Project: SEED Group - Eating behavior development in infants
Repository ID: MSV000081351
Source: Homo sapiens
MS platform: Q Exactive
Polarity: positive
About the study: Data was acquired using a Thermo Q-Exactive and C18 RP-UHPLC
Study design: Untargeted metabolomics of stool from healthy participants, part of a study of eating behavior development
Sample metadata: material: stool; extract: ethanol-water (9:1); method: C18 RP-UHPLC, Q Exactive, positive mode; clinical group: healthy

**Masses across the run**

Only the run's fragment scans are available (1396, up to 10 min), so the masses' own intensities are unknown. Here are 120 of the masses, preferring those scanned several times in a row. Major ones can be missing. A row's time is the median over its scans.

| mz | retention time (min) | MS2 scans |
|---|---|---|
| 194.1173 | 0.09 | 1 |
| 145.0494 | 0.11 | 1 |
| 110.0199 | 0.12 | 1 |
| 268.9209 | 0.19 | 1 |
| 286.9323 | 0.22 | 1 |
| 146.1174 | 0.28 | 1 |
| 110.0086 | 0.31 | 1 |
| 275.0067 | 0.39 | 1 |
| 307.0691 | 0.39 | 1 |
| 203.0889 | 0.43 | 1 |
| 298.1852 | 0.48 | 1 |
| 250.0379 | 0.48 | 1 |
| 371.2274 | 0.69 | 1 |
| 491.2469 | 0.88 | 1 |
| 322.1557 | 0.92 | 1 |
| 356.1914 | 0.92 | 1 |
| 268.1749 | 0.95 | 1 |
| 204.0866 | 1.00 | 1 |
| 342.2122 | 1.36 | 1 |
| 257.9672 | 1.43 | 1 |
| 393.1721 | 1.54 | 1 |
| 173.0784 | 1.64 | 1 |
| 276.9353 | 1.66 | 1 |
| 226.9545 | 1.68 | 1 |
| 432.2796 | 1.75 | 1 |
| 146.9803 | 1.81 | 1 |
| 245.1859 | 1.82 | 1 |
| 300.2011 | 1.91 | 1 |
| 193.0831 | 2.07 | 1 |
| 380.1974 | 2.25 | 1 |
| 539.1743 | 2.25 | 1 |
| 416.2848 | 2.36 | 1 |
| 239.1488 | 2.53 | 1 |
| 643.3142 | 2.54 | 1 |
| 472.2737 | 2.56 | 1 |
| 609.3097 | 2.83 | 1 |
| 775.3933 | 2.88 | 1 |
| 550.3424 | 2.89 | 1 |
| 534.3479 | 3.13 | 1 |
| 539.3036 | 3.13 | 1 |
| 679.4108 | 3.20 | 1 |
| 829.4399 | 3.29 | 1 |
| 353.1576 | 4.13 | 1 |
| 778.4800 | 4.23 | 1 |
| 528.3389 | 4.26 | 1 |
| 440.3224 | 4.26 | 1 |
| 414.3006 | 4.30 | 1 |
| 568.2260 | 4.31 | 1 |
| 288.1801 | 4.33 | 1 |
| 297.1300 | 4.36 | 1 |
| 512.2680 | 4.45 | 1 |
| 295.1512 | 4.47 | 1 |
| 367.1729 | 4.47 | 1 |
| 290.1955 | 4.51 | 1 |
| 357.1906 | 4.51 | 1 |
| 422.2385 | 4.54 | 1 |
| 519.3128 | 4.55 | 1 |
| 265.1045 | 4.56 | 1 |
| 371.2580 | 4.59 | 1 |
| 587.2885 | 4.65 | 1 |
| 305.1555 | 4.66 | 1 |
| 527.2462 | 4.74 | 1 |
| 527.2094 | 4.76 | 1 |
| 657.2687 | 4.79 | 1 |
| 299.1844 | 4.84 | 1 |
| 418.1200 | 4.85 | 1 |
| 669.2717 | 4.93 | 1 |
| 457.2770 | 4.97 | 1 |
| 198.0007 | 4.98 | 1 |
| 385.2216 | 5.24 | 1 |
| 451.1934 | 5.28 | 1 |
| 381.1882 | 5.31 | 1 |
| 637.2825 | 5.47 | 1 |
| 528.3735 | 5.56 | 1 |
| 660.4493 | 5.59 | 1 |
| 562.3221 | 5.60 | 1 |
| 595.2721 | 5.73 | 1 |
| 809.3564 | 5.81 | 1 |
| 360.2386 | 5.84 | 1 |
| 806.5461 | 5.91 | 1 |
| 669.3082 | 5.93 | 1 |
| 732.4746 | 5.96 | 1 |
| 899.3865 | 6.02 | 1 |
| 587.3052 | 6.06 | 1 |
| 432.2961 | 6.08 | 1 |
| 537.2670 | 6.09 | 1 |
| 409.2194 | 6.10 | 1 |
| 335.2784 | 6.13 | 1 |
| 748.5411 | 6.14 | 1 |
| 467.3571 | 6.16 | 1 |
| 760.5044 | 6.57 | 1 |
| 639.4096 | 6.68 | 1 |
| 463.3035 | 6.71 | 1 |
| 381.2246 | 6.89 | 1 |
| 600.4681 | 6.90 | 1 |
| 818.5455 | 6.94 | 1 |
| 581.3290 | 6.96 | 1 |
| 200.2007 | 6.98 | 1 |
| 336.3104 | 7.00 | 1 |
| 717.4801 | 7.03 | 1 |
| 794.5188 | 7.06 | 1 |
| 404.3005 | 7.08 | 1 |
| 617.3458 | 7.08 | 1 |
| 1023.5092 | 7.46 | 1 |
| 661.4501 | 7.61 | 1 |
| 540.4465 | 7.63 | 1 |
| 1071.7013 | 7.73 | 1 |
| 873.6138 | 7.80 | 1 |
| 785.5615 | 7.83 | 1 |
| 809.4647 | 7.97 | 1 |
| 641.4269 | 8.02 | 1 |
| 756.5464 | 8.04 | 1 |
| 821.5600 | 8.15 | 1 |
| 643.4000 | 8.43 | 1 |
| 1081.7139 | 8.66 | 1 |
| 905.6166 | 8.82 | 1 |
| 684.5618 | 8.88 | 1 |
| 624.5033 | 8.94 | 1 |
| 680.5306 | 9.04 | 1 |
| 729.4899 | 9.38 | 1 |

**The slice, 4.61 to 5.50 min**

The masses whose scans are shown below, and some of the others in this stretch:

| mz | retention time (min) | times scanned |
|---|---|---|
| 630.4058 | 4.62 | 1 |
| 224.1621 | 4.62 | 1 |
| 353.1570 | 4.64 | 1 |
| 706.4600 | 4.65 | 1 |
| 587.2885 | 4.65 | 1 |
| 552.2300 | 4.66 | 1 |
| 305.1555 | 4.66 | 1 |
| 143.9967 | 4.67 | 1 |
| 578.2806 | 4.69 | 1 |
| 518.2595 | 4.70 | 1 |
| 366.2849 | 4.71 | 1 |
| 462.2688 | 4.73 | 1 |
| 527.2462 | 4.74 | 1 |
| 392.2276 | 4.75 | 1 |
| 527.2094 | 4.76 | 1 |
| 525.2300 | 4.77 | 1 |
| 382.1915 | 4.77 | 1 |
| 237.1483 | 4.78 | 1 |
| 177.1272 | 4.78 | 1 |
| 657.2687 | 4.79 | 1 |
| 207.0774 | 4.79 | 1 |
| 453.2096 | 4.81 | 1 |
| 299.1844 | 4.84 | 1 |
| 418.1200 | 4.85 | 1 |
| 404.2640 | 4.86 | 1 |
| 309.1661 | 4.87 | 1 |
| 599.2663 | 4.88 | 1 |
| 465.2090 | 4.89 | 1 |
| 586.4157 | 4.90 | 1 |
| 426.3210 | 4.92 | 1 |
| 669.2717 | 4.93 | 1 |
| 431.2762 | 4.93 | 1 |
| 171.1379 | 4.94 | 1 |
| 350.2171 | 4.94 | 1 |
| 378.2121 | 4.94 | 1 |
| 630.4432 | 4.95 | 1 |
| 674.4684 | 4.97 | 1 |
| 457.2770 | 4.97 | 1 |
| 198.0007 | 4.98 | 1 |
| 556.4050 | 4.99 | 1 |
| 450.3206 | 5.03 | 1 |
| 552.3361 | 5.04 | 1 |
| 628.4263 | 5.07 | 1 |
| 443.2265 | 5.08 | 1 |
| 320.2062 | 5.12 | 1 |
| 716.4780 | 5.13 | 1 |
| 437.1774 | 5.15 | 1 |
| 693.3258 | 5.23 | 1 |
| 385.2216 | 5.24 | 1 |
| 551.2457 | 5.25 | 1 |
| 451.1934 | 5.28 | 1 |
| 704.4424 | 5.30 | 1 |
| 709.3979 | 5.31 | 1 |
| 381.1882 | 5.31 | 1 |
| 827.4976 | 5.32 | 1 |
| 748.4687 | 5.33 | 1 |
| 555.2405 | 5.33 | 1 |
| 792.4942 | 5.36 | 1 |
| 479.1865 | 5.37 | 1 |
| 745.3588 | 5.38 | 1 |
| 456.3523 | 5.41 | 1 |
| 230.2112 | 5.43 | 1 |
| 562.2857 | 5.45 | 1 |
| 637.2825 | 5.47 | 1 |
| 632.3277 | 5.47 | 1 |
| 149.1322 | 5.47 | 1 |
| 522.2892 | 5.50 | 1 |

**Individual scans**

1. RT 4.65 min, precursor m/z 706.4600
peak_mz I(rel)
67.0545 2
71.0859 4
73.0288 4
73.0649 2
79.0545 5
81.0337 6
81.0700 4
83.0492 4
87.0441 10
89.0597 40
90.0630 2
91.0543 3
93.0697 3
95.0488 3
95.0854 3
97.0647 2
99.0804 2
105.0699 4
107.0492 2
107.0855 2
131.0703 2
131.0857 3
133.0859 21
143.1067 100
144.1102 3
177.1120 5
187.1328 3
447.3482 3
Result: C32H68NO15+; most likely C32H64O15 as [M+NH4]+. No structure assigned.
Ranked candidates for C32H64O15 [M+NH4]+:
0.18 CCCCCC(=O)OCCOCCOCCOCCOCCOCCOCCOCCOCCOCCOCCOCCOCCO (in silico)
0.82 not listed
Peak assignments:
73.0288 C3H5O2+
79.0545 C6H7+
81.0337 C5H5O+
83.0492 C5H7O+
87.0441 C4H7O2+
89.0597 C4H9O2+
143.1067 C8H15O2+

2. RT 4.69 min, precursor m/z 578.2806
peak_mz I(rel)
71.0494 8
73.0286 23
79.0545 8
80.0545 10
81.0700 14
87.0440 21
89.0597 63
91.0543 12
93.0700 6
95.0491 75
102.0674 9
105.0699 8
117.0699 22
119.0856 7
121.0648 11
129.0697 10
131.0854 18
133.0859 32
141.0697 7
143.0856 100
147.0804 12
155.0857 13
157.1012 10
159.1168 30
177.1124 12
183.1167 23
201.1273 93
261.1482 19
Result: C26H44NO13+; most likely C26H40O13 as [M+NH4]+. No structure assigned.
Peak assignments:
71.0494 C4H7O+
73.0286 C3H5O2+
79.0545 C6H7+
81.0700 C6H9+
87.0440 C4H7O2+
89.0597 C4H9O2+
91.0543 C7H7+
93.0700 C7H9+
95.0491 C6H7O+
105.0699 C8H9+
117.0699 C9H9+
119.0856 C9H11+
121.0648 C8H9O+
129.0697 C10H9+
131.0854 C10H11+
141.0697 C11H9+
143.0856 C11H11+
147.0804 C10H11O+
155.0857 C12H11+
157.1012 C12H13+
159.1168 C12H15+
183.1167 C14H15+
201.1273 C14H17O+
261.1482 C16H21O3+

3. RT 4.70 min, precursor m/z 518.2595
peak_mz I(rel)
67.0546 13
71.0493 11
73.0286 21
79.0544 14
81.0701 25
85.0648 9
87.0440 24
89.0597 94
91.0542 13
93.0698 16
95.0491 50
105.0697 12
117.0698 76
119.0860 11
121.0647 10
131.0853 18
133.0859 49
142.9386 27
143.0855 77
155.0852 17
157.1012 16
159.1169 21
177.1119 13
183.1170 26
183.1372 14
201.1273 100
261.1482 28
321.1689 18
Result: C24H40NO11+; most likely C24H36O11 as [M+NH4]+. No structure assigned.
Peak assignments:
67.0546 C5H7+
71.0493 C4H7O+
73.0286 C3H5O2+
79.0544 C6H7+
81.0701 C6H9+
85.0648 C5H9O+
87.0440 C4H7O2+
89.0597 C4H9O2+
91.0542 C7H7+
93.0698 C7H9+
95.0491 C6H7O+
105.0697 C8H9+
117.0698 C9H9+
119.0860 C9H11+
121.0647 C8H9O+
131.0853 C10H11+
143.0855 C11H11+
155.0852 C12H11+
157.1012 C12H13+
159.1169 C12H15+
183.1170 C14H15+
183.1372 C11H19O2+
201.1273 C14H17O+
261.1482 C16H21O3+
321.1689 C18H25O5+

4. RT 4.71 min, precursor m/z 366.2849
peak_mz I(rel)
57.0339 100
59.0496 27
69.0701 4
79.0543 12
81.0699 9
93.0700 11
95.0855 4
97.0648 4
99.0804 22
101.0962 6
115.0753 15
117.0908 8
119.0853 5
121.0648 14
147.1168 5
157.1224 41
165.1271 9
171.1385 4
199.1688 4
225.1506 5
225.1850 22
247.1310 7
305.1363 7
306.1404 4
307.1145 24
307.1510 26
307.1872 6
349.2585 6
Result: C18H40NO6+; most likely C18H36O6 as [M+NH4]+. No structure assigned.
Ranked candidates for C18H36O6 [M+NH4]+:
0.08 1,5,9,13,17,21-hexaoxacyclotetracosane, C1COCCCOCCCOCCCOCCCOCCCOC1
0.06 CC1COC(C)COC(C)COC(C)COC(C)COC(C)CO1
0.04 C=CCOCC(C)OCC(C)OCC(C)OCC(C)OCC(C)O
0.82 not listed
Peak assignments:
57.0339 C3H5O+
59.0496 C3H7O+
69.0701 C5H9+
79.0543 C6H7+
81.0699 C6H9+
93.0700 C7H9+
97.0648 C6H9O+
99.0804 C6H11O+
101.0962 C6H13O+
115.0753 C6H11O2+
117.0908 C6H13O2+
119.0853 C9H11+
121.0648 C8H9O+
147.1168 C11H15+
157.1224 C9H17O2+
165.1271 C11H17O+
199.1688 C12H23O2+
349.2585 C18H37O6+

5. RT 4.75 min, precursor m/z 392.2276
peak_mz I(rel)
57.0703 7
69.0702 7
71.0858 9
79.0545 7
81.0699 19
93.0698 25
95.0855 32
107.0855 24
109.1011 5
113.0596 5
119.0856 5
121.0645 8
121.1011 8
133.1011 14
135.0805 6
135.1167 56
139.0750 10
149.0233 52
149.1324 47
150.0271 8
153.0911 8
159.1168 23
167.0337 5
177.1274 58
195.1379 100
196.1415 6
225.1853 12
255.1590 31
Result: C18H34NO8+; most likely C18H30O8 as [M+NH4]+. No structure assigned.
Peak assignments:
57.0703 C4H9+
69.0702 C5H9+
71.0858 C5H11+
79.0545 C6H7+
81.0699 C6H9+
93.0698 C7H9+
95.0855 C7H11+
107.0855 C8H11+
109.1011 C8H13+
113.0596 C6H9O2+
119.0856 C9H11+
121.0645 C8H9O+
121.1011 C9H13+
135.0805 C9H11O+
135.1167 C10H15+
139.0750 C8H11O2+
149.0233 C8H5O3+
149.1324 C11H17+
153.0911 C9H13O2+
159.1168 C12H15+
167.0337 C8H7O4+
177.1274 C12H17O+
195.1379 C12H19O2+
225.1853 C14H25O2+
255.1590 C14H23O4+

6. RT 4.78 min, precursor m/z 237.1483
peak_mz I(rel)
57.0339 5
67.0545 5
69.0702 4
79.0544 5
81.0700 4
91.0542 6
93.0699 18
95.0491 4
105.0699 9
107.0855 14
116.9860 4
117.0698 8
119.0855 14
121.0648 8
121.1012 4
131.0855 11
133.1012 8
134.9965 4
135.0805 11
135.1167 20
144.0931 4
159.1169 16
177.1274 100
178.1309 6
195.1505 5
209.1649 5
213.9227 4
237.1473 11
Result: C14H21O3+; most likely C14H20O3 as [M+H]+. No structure assigned.
Peak assignments:
57.0339 C3H5O+
67.0545 C5H7+
69.0702 C5H9+
79.0544 C6H7+
91.0542 C7H7+
93.0699 C7H9+
105.0699 C8H9+
107.0855 C8H11+
117.0698 C9H9+
119.0855 C9H11+
121.0648 C8H9O+
121.1012 C9H13+
131.0855 C10H11+
135.0805 C9H11O+
135.1167 C10H15+
159.1169 C12H15+
177.1274 C12H17O+
237.1473 precursor

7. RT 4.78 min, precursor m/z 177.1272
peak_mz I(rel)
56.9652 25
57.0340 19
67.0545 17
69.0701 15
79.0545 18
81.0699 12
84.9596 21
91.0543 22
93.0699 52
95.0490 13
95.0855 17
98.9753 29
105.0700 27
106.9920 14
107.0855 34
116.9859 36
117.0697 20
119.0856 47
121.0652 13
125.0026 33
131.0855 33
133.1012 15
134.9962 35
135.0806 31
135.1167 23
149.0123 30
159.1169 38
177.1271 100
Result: The ion is C12H17O+.
Peak assignments:
57.0340 C3H5O+
67.0545 C5H7+
69.0701 C5H9+
79.0545 C6H7+
81.0699 C6H9+
91.0543 C7H7+
93.0699 C7H9+
95.0490 C6H7O+
95.0855 C7H11+
105.0700 C8H9+
107.0855 C8H11+
117.0697 C9H9+
119.0856 C9H11+
121.0652 C8H9O+
131.0855 C10H11+
135.0806 C9H11O+
135.1167 C10H15+
159.1169 C12H15+
177.1271 precursor

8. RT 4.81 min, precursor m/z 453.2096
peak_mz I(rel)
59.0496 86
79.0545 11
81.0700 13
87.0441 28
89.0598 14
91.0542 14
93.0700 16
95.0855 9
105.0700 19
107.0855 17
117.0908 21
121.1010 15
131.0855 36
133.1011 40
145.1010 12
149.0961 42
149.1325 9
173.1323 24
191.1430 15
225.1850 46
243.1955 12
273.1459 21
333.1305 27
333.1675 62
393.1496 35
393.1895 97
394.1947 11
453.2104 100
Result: C21H34NaO9+; most likely C21H34O9 as [M+Na]+. No structure assigned.
Peak assignments:
59.0496 C3H7O+
79.0545 C6H7+
81.0700 C6H9+
87.0441 C4H7O2+
89.0598 C4H9O2+
91.0542 C7H7+
93.0700 C7H9+
95.0855 C7H11+
105.0700 C8H9+
107.0855 C8H11+
117.0908 C6H13O2+
121.1010 C9H13+
131.0855 C10H11+
145.1010 C11H13+
149.0961 C10H13O+
149.1325 C11H17+
173.1323 C13H17+
191.1430 C13H19O+
225.1850 C14H25O2+
243.1955 C14H27O3+
273.1459 C15H22NaO3+
333.1305 C16H22NaO6+
333.1675 C17H26NaO5+
393.1895 C19H30NaO7+
453.2104 precursor

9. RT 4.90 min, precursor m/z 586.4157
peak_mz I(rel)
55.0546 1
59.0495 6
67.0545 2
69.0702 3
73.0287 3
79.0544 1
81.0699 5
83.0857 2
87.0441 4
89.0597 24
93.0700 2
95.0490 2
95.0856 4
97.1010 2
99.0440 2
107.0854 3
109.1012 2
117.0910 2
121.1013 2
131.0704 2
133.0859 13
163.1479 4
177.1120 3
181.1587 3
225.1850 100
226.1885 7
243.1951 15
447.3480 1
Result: C28H60NO11+; most likely C28H56O11 as [M+NH4]+. No structure assigned.
Peak assignments:
59.0495 C3H7O+
81.0699 C6H9+
89.0597 C4H9O2+
163.1479 C12H19+
225.1850 C14H25O2+
243.1951 C14H27O3+

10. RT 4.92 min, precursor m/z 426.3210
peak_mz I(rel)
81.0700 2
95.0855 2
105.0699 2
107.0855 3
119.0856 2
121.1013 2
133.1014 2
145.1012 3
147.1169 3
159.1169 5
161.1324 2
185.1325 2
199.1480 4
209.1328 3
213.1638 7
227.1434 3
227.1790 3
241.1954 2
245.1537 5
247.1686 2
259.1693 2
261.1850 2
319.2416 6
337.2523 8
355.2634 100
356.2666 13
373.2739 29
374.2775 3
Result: cholic acid, C24H40O5, [M+NH4]+, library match (level 2). SMILES CC(CCC(=O)O)C1CCC2C3C(O)CC4CC(O)CCC4(C)C3CC(O)C12C No standard was run, so an isomer is possible.
Peak assignments:
81.0700 C6H9+
95.0855 C7H11+
105.0699 C8H9+
107.0855 C8H11+
119.0856 C9H11+
121.1013 C9H13+
145.1012 C11H13+
147.1169 C11H15+
159.1169 C12H15+
161.1324 C12H17+
185.1325 C14H17+
199.1480 C15H19+
209.1328 C16H17+
213.1638 C16H21+
227.1434 C16H19O+
227.1790 C17H23+
337.2523 C24H33O+
355.2634 C24H35O2+
373.2739 C24H37O3+

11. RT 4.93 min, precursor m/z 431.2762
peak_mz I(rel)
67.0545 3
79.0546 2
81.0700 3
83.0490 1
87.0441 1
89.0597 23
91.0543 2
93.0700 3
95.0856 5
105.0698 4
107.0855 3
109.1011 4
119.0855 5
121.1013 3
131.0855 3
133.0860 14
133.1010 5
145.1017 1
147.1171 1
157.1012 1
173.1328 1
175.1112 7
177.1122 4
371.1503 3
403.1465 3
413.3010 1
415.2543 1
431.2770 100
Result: Appears at about the same time as scan 10, and the two masses fit one molecule, C24H40O5, as [M+NH4]+ there and [M+Na]+ here. So this ion is probably C24H40NaO5+.
Peak assignments:
67.0545 C5H7+
79.0546 C6H7+
81.0700 C6H9+
83.0490 C5H7O+
87.0441 C4H7O2+
91.0543 C7H7+
93.0700 C7H9+
95.0856 C7H11+
105.0698 C8H9+
107.0855 C8H11+
109.1011 C8H13+
119.0855 C9H11+
121.1013 C9H13+
131.0855 C10H11+
145.1017 C11H13+
147.1171 C11H15+
157.1012 C12H13+
173.1328 C13H17+
175.1112 C12H15O+
431.2770 precursor

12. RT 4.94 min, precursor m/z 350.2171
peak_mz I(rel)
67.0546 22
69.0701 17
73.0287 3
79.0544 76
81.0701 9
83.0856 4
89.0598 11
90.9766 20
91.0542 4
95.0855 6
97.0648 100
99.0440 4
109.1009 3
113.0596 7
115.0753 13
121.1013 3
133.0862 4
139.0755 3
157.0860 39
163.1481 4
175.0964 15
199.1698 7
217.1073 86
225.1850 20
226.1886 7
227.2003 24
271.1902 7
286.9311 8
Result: C16H32NO7+; most likely C16H28O7 as [M+NH4]+. No structure assigned.
Peak assignments:
67.0546 C5H7+
69.0701 C5H9+
79.0544 C6H7+
81.0701 C6H9+
83.0856 C6H11+
89.0598 C4H9O2+
91.0542 C7H7+
95.0855 C7H11+
97.0648 C6H9O+
113.0596 C6H9O2+
115.0753 C6H11O2+
157.0860 C8H13O3+
163.1481 C12H19+
175.0964 C8H15O4+
199.1698 C12H23O2+
217.1073 C10H17O5+
225.1850 C14H25O2+
227.2003 C14H27O2+
271.1902 C15H27O4+

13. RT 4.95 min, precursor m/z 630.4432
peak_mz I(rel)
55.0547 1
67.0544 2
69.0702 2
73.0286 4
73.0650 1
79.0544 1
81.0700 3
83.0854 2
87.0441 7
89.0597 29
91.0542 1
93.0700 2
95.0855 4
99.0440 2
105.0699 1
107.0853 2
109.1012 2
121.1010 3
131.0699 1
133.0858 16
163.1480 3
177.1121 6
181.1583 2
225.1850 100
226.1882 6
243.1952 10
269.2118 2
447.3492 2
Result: C30H64NO12+; most likely C30H60O12 as [M+NH4]+. No structure assigned. Class: Fatty Acyls.
Peak assignments:
87.0441 C4H7O2+
89.0597 C4H9O2+
225.1850 C14H25O2+
243.1952 C14H27O3+

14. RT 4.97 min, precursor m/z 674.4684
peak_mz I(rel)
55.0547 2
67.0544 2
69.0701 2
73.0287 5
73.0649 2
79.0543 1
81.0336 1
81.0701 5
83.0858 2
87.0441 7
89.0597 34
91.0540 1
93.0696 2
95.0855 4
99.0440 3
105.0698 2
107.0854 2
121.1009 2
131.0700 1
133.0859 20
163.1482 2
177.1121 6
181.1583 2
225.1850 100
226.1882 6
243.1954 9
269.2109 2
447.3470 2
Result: C32H68NO13+; most likely C32H64O13 as [M+NH4]+. No structure assigned.
Ranked candidates for C32H64O13 [M+NH4]+:
0.12 O=C(CCCCCCCCCCCO)OCCOCCOCCOCCOCCOCCOCCOCCOCCOCCO (in silico)
0.03 O=C(O)CCCCCCCCCCCOCCOCCOCCOCCOCCOCCOCCOCCOCCOCCO (in silico)
0.85 not listed
Peak assignments:
73.0287 C3H5O2+
81.0701 C6H9+
87.0441 C4H7O2+
89.0597 C4H9O2+
95.0855 C7H11+
225.1850 C14H25O2+
243.1954 C14H27O3+

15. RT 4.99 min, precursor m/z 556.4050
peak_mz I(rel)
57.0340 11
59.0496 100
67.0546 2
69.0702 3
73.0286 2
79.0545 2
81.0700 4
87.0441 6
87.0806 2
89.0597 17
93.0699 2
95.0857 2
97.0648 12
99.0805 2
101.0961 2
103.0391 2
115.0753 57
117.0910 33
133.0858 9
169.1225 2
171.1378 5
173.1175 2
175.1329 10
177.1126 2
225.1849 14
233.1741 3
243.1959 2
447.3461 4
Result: C27H58NO10+; most likely C27H54O10 as [M+NH4]+. No structure assigned.
Ranked candidates for C27H54O10 [M+NH4]+:
0.11 CC(O)COC(C)COC(C)COC(C)COC(C)COC(C)COC(C)COC(C)COCC1CO1 (in silico)
0.03 CC(CO)OCC(C)OCC(C)OCC(C)OCC(C)OCC(C)OCC(C)OCC(C)OCC1CO1 (in silico)
0.86 not listed
Peak assignments:
57.0340 C3H5O+
59.0496 C3H7O+
87.0441 C4H7O2+
89.0597 C4H9O2+
97.0648 C6H9O+
115.0753 C6H11O2+
117.0910 C6H13O2+
171.1378 C10H19O2+
175.1329 C9H19O3+
225.1849 C14H25O2+

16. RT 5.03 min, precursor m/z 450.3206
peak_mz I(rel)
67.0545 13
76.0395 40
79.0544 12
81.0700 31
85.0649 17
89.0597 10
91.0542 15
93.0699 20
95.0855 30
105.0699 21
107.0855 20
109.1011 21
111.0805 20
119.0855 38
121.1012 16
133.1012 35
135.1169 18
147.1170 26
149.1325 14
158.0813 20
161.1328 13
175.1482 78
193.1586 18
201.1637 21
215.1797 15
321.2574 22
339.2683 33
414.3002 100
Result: C26H43NO5, [M+H]+: Glycoursodeoxycholic acid or an isomer (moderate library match). C12C(O)CC3CC(O)CCC3(C)C1CCC1(C)C(C(C)CCC(=O)NCC(=O)O)CCC21 Ambiguous: glycodeoxycholic acid (CC(CCC(=O)NCC(=O)O)C1CCC2C3CCC4CC(O)CCC4(C)C3CC(O)C12C) fits too.
Peak assignments:
67.0545 C5H7+
76.0395 C2H6NO2+
79.0544 C6H7+
81.0700 C6H9+
85.0649 C5H9O+
91.0542 C7H7+
93.0699 C7H9+
95.0855 C7H11+
105.0699 C8H9+
107.0855 C8H11+
109.1011 C8H13+
119.0855 C9H11+
121.1012 C9H13+
135.1169 C10H15+
147.1170 C11H15+
149.1325 C11H17+
158.0813 C7H12NO3+
161.1328 C12H17+
175.1482 C13H19+
201.1637 C15H21+
215.1797 C16H23+
321.2574 C24H33+
339.2683 C24H35O+
414.3002 C26H40NO3+

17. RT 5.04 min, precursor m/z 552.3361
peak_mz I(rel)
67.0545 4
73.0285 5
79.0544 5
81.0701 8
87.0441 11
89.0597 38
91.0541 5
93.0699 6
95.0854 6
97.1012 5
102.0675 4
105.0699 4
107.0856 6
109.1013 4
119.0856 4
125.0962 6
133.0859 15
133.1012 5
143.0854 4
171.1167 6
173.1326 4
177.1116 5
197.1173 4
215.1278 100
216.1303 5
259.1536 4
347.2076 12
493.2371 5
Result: C26H50NO11+; most likely C26H46O11 as [M+NH4]+. No structure assigned.
Ranked candidates for C26H46O11 [M+NH4]+:
0.13 O=C(O)CCCCCCCC(=O)OCCOCCOCCOCCOC(=O)CCCCCCCC(=O)O (in silico)
0.87 not listed
Peak assignments:
67.0545 C5H7+
73.0285 C3H5O2+
79.0544 C6H7+
81.0701 C6H9+
87.0441 C4H7O2+
89.0597 C4H9O2+
91.0541 C7H7+
93.0699 C7H9+
95.0854 C7H11+
97.1012 C7H13+
107.0856 C8H11+
109.1013 C8H13+
119.0856 C9H11+
125.0962 C8H13O+
171.1167 C13H15+
173.1326 C13H17+
215.1278 C11H19O4+
347.2076 C17H31O7+

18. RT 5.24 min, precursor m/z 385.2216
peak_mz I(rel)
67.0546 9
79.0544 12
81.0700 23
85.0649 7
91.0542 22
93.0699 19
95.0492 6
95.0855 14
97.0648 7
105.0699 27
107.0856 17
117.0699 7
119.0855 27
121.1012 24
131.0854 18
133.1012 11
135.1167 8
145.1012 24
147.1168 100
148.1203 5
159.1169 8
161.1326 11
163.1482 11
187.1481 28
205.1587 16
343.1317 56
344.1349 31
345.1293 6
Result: C20H33O7+; most likely C20H32O7 as [M+H]+. No structure assigned.
Peak assignments:
67.0546 C5H7+
79.0544 C6H7+
81.0700 C6H9+
85.0649 C5H9O+
91.0542 C7H7+
93.0699 C7H9+
95.0492 C6H7O+
95.0855 C7H11+
97.0648 C6H9O+
105.0699 C8H9+
107.0856 C8H11+
117.0699 C9H9+
119.0855 C9H11+
121.1012 C9H13+
131.0854 C10H11+
135.1167 C10H15+
145.1012 C11H13+
147.1168 C11H15+
159.1169 C12H15+
161.1326 C12H17+
163.1482 C12H19+
187.1481 C14H19+
205.1587 C14H21O+

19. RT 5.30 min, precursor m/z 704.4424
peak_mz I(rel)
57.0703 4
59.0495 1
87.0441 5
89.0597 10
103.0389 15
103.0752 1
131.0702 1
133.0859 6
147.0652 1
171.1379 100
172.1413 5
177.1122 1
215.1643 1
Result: Tentatively CCCCCCCC(=O)OCCOCCOCCOCCOCCOCCOCCOCCOCCOCCOCCOCC(=O)O (C32H62O15, [M+NH4]+).
Ranked candidates for C32H62O15 [M+NH4]+:
0.54 CCCCCCCC(=O)OCCOCCOCCOCCOCCOCCOCCOCCOCCOCCOCCOCC(=O)O
0.03 CCCCCCCC(=O)OCCOC(=O)COCCOCCOCCOCCOCCOCCOCCOCCOCCOCCO (in silico)
0.43 not listed
Peak assignments:
87.0441 C4H7O2+
89.0597 C4H9O2+
103.0389 C4H7O3+
171.1379 C10H19O2+

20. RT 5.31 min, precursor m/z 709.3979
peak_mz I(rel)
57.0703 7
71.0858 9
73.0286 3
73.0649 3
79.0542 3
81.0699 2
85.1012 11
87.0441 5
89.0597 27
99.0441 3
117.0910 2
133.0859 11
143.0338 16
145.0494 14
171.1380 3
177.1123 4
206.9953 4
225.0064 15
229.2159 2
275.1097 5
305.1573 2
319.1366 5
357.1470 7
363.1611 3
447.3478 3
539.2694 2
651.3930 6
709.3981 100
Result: Comes out with scan 19, and the two masses fit one molecule, C32H62O15, as [M+NH4]+ there and [M+Na]+ here. The ion is then C32H62NaO15+.
Peak assignments:
57.0703 C4H9+
71.0858 C5H11+
73.0286 C3H5O2+
73.0649 C4H9O+
79.0542 C6H7+
81.0699 C6H9+
85.1012 C6H13+
87.0441 C4H7O2+
89.0597 C4H9O2+
99.0441 C5H7O2+
117.0910 C6H13O2+
143.0338 C6H7O4+
145.0494 C6H9O4+
171.1380 C10H19O2+
229.2159 C14H29O2+
275.1097 C10H20NaO7+
305.1573 C12H26NaO7+
319.1366 C12H24NaO8+
363.1611 C14H28NaO9+
709.3981 precursor

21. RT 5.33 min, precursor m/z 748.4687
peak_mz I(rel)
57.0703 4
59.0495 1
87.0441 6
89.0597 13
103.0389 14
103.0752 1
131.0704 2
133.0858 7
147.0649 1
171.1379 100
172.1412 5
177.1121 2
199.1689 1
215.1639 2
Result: C34H70NO16+; most likely C34H66O16 as [M+NH4]+. No structure assigned.
Ranked candidates for C34H66O16 [M+NH4]+:
0.46 CCCCCCCC(=O)OCCOCCOCCOCCOCCOCCOCCOCCOCCOCCOCCOCCOCC(=O)O
0.54 not listed
Peak assignments:
87.0441 C4H7O2+
89.0597 C4H9O2+
103.0389 C4H7O3+
171.1379 C10H19O2+

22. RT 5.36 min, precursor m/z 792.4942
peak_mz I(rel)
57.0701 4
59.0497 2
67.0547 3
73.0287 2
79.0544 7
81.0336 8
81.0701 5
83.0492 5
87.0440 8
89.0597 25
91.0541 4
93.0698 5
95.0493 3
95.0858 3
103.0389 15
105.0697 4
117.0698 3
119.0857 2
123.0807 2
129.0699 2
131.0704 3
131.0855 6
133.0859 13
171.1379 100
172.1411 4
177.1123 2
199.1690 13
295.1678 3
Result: C36H74NO17+; most likely C36H70O17 as [M+NH4]+. No structure assigned.
Ranked candidates for C36H70O17 [M+NH4]+:
0.10 CCCCCCCC(=O)OCCOCCOCCOCCOCCOCCOCCOCCOCCOCCOCCOCCOCCOCC(=O)O (in silico)
0.06 CC(C)(C)OC(=O)COCCOCCOCCOCCOCCOCCOCCOCCOCCOCCOCCOCCOCC(=O)OC(C)(C)C
0.84 not listed
Peak assignments:
57.0701 C4H9+
79.0544 C6H7+
81.0336 C5H5O+
81.0701 C6H9+
83.0492 C5H7O+
87.0440 C4H7O2+
89.0597 C4H9O2+
91.0541 C7H7+
93.0698 C7H9+
103.0389 C4H7O3+
105.0697 C8H9+
131.0855 C10H11+
171.1379 C10H19O2+
199.1690 C12H23O2+

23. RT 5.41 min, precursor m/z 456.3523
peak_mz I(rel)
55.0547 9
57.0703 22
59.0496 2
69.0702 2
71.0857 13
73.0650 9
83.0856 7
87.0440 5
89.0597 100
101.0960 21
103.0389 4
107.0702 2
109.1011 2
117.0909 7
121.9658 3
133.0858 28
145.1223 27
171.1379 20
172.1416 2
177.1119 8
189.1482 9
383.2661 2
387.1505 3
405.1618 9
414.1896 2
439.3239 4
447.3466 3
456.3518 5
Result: C22H50NO8+; most likely C22H46O8 as [M+NH4]+. No structure assigned. Class: Organooxygen compounds.
Ranked candidates for C22H46O8 [M+NH4]+:
0.37 CCCCCCCCOCCOCCOCCOCCOCCOCCOCCO
0.06 CCCCC(CC)COCCOCCOCCOCCOCCOCCOCCO
0.57 not listed
Peak assignments:
55.0547 C4H7+
57.0703 C4H9+
71.0857 C5H11+
73.0650 C4H9O+
83.0856 C6H11+
87.0440 C4H7O2+
89.0597 C4H9O2+
101.0960 C6H13O+
103.0389 C4H7O3+
117.0909 C6H13O2+
145.1223 C8H17O2+
171.1379 C10H19O2+
189.1482 C10H21O3+
456.3518 precursor

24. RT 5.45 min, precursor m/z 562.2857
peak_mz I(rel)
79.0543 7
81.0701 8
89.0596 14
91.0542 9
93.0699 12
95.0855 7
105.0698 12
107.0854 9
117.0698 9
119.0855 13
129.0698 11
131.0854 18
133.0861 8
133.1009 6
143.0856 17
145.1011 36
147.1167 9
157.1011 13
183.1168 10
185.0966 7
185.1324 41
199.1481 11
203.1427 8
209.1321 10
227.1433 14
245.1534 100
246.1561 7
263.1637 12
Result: C26H44NO12+; most likely C26H40O12 as [M+NH4]+. No structure assigned.
Peak assignments:
79.0543 C6H7+
81.0701 C6H9+
89.0596 C4H9O2+
91.0542 C7H7+
93.0699 C7H9+
95.0855 C7H11+
105.0698 C8H9+
107.0854 C8H11+
117.0698 C9H9+
119.0855 C9H11+
129.0698 C10H9+
131.0854 C10H11+
143.0856 C11H11+
145.1011 C11H13+
147.1167 C11H15+
157.1011 C12H13+
183.1168 C14H15+
185.0966 C13H13O+
185.1324 C14H17+
199.1481 C15H19+
203.1427 C14H19O+
209.1321 C16H17+
227.1433 C16H19O+
245.1534 C16H21O2+
263.1637 C16H23O3+

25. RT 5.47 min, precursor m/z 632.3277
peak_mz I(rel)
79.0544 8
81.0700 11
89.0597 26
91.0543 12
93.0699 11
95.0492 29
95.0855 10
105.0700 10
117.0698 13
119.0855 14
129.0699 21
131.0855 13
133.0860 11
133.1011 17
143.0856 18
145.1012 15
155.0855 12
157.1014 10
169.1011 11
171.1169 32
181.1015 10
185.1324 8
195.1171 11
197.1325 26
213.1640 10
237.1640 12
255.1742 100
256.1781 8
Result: C30H50NO13+; most likely C30H46O13 as [M+NH4]+. No structure assigned.
Peak assignments:
79.0544 C6H7+
81.0700 C6H9+
89.0597 C4H9O2+
91.0543 C7H7+
93.0699 C7H9+
95.0492 C6H7O+
95.0855 C7H11+
105.0700 C8H9+
117.0698 C9H9+
119.0855 C9H11+
129.0699 C10H9+
131.0855 C10H11+
143.0856 C11H11+
145.1012 C11H13+
155.0855 C12H11+
157.1014 C12H13+
169.1011 C13H13+
171.1169 C13H15+
181.1015 C14H13+
185.1324 C14H17+
195.1171 C15H15+
197.1325 C15H17+
213.1640 C16H21+
237.1640 C18H21+
255.1742 C18H23O+

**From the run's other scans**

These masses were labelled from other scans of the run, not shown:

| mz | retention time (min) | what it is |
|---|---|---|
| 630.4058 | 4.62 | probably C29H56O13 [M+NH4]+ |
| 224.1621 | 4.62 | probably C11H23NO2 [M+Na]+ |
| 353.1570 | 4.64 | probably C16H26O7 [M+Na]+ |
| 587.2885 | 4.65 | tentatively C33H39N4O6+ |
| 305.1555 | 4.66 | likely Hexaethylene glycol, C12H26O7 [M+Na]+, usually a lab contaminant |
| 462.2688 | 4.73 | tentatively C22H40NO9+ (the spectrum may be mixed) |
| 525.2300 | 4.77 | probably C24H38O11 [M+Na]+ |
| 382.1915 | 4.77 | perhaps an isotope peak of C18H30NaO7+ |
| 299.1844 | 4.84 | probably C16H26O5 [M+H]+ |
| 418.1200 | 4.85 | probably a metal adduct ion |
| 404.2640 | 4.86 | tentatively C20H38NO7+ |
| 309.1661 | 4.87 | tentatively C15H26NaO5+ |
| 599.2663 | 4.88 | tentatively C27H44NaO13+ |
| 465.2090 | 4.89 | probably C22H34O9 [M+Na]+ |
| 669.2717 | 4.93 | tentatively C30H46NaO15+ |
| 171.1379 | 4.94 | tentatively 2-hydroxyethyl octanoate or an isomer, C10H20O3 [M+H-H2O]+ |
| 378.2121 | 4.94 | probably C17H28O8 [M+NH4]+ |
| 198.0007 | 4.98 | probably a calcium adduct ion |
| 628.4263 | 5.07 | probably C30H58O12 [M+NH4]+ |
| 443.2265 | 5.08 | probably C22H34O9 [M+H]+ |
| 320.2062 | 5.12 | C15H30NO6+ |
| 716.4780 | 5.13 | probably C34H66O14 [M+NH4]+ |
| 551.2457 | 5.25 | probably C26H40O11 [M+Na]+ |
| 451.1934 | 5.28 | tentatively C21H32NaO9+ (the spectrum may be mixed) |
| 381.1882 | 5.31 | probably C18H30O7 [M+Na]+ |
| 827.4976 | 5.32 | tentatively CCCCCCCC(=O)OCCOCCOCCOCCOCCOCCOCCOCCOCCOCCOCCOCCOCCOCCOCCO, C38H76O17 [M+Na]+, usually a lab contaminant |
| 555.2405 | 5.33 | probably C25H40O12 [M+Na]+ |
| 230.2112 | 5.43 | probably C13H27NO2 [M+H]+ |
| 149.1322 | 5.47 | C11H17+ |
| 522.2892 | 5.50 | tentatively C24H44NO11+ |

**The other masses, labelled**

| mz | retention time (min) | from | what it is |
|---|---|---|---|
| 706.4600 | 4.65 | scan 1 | probably C32H64O15 [M+NH4]+ |
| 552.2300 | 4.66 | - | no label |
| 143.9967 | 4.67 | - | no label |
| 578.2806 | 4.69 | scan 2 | probably C26H40O13 [M+NH4]+ |
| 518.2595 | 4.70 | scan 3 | probably C24H36O11 [M+NH4]+ |
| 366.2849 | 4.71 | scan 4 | probably C18H36O6 [M+NH4]+ |
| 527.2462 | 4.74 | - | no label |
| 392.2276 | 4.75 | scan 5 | probably C18H30O8 [M+NH4]+ |
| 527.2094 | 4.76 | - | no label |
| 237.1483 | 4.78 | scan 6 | probably C14H20O3 [M+H]+ |
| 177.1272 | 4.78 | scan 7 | C12H17O+ |
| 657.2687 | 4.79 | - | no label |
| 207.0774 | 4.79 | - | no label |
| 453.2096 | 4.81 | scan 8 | probably C21H34O9 [M+Na]+ |
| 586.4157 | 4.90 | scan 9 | probably C28H56O11 [M+NH4]+ |
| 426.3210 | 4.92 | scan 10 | putatively cholic acid, C24H40O5 [M+NH4]+ |
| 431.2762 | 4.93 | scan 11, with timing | probably [M+Na]+ of the molecule that gives 426.3210 (putatively cholic acid) |
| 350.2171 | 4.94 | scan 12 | probably C16H28O7 [M+NH4]+ |
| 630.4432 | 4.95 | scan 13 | probably C30H60O12 [M+NH4]+ |
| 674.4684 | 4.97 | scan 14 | probably C32H64O13 [M+NH4]+ |
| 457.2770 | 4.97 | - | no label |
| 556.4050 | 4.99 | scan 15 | probably C27H54O10 [M+NH4]+ |
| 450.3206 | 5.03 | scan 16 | tentatively Glycoursodeoxycholic acid or an isomer, C26H43NO5 [M+H]+ |
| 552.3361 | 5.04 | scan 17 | probably C26H46O11 [M+NH4]+ |
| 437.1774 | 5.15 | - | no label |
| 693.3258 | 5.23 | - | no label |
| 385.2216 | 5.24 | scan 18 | probably C20H32O7 [M+H]+ |
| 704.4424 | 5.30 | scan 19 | tentatively CCCCCCCC(=O)OCCOCCOCCOCCOCCOCCOCCOCCOCCOCCOCCOCC(=O)O, C32H62O15 [M+NH4]+, usually a lab contaminant |
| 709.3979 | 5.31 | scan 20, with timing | probably [M+Na]+ of the molecule that gives 704.4424 (C32H62O15), usually a lab contaminant |
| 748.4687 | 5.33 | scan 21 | probably C34H66O16 [M+NH4]+ |
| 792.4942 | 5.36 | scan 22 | probably C36H70O17 [M+NH4]+ |
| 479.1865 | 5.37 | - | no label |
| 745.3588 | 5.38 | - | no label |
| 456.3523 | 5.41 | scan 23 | probably C22H46O8 [M+NH4]+ |
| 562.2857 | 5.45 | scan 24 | probably C26H40O12 [M+NH4]+ |
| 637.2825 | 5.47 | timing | probably [M+Na]+ of the molecule that gives 632.3277 (C30H46O13) |
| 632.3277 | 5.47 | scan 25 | probably C30H46O13 [M+NH4]+ |

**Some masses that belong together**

- At 4.92 min, 2 masses probably come from one molecule, putatively cholic acid (C24H40O5): 426.3210 [M+NH4]+ and 431.2762 [M+Na]+.
- At 5.30 min, 2 masses probably come from one molecule, tentatively CCCCCCCC(=O)OCCOCCOCCOCCOCCOCCOCCOCCOCCOCCOCCOCC(=O)O (C32H62O15), usually a lab contaminant: 704.4424 [M+NH4]+ and 709.3979 [M+Na]+.
- At 5.47 min, 2 masses probably come from one molecule, C30H46O13: 632.3277 [M+NH4]+ and 637.2825 [M+Na]+.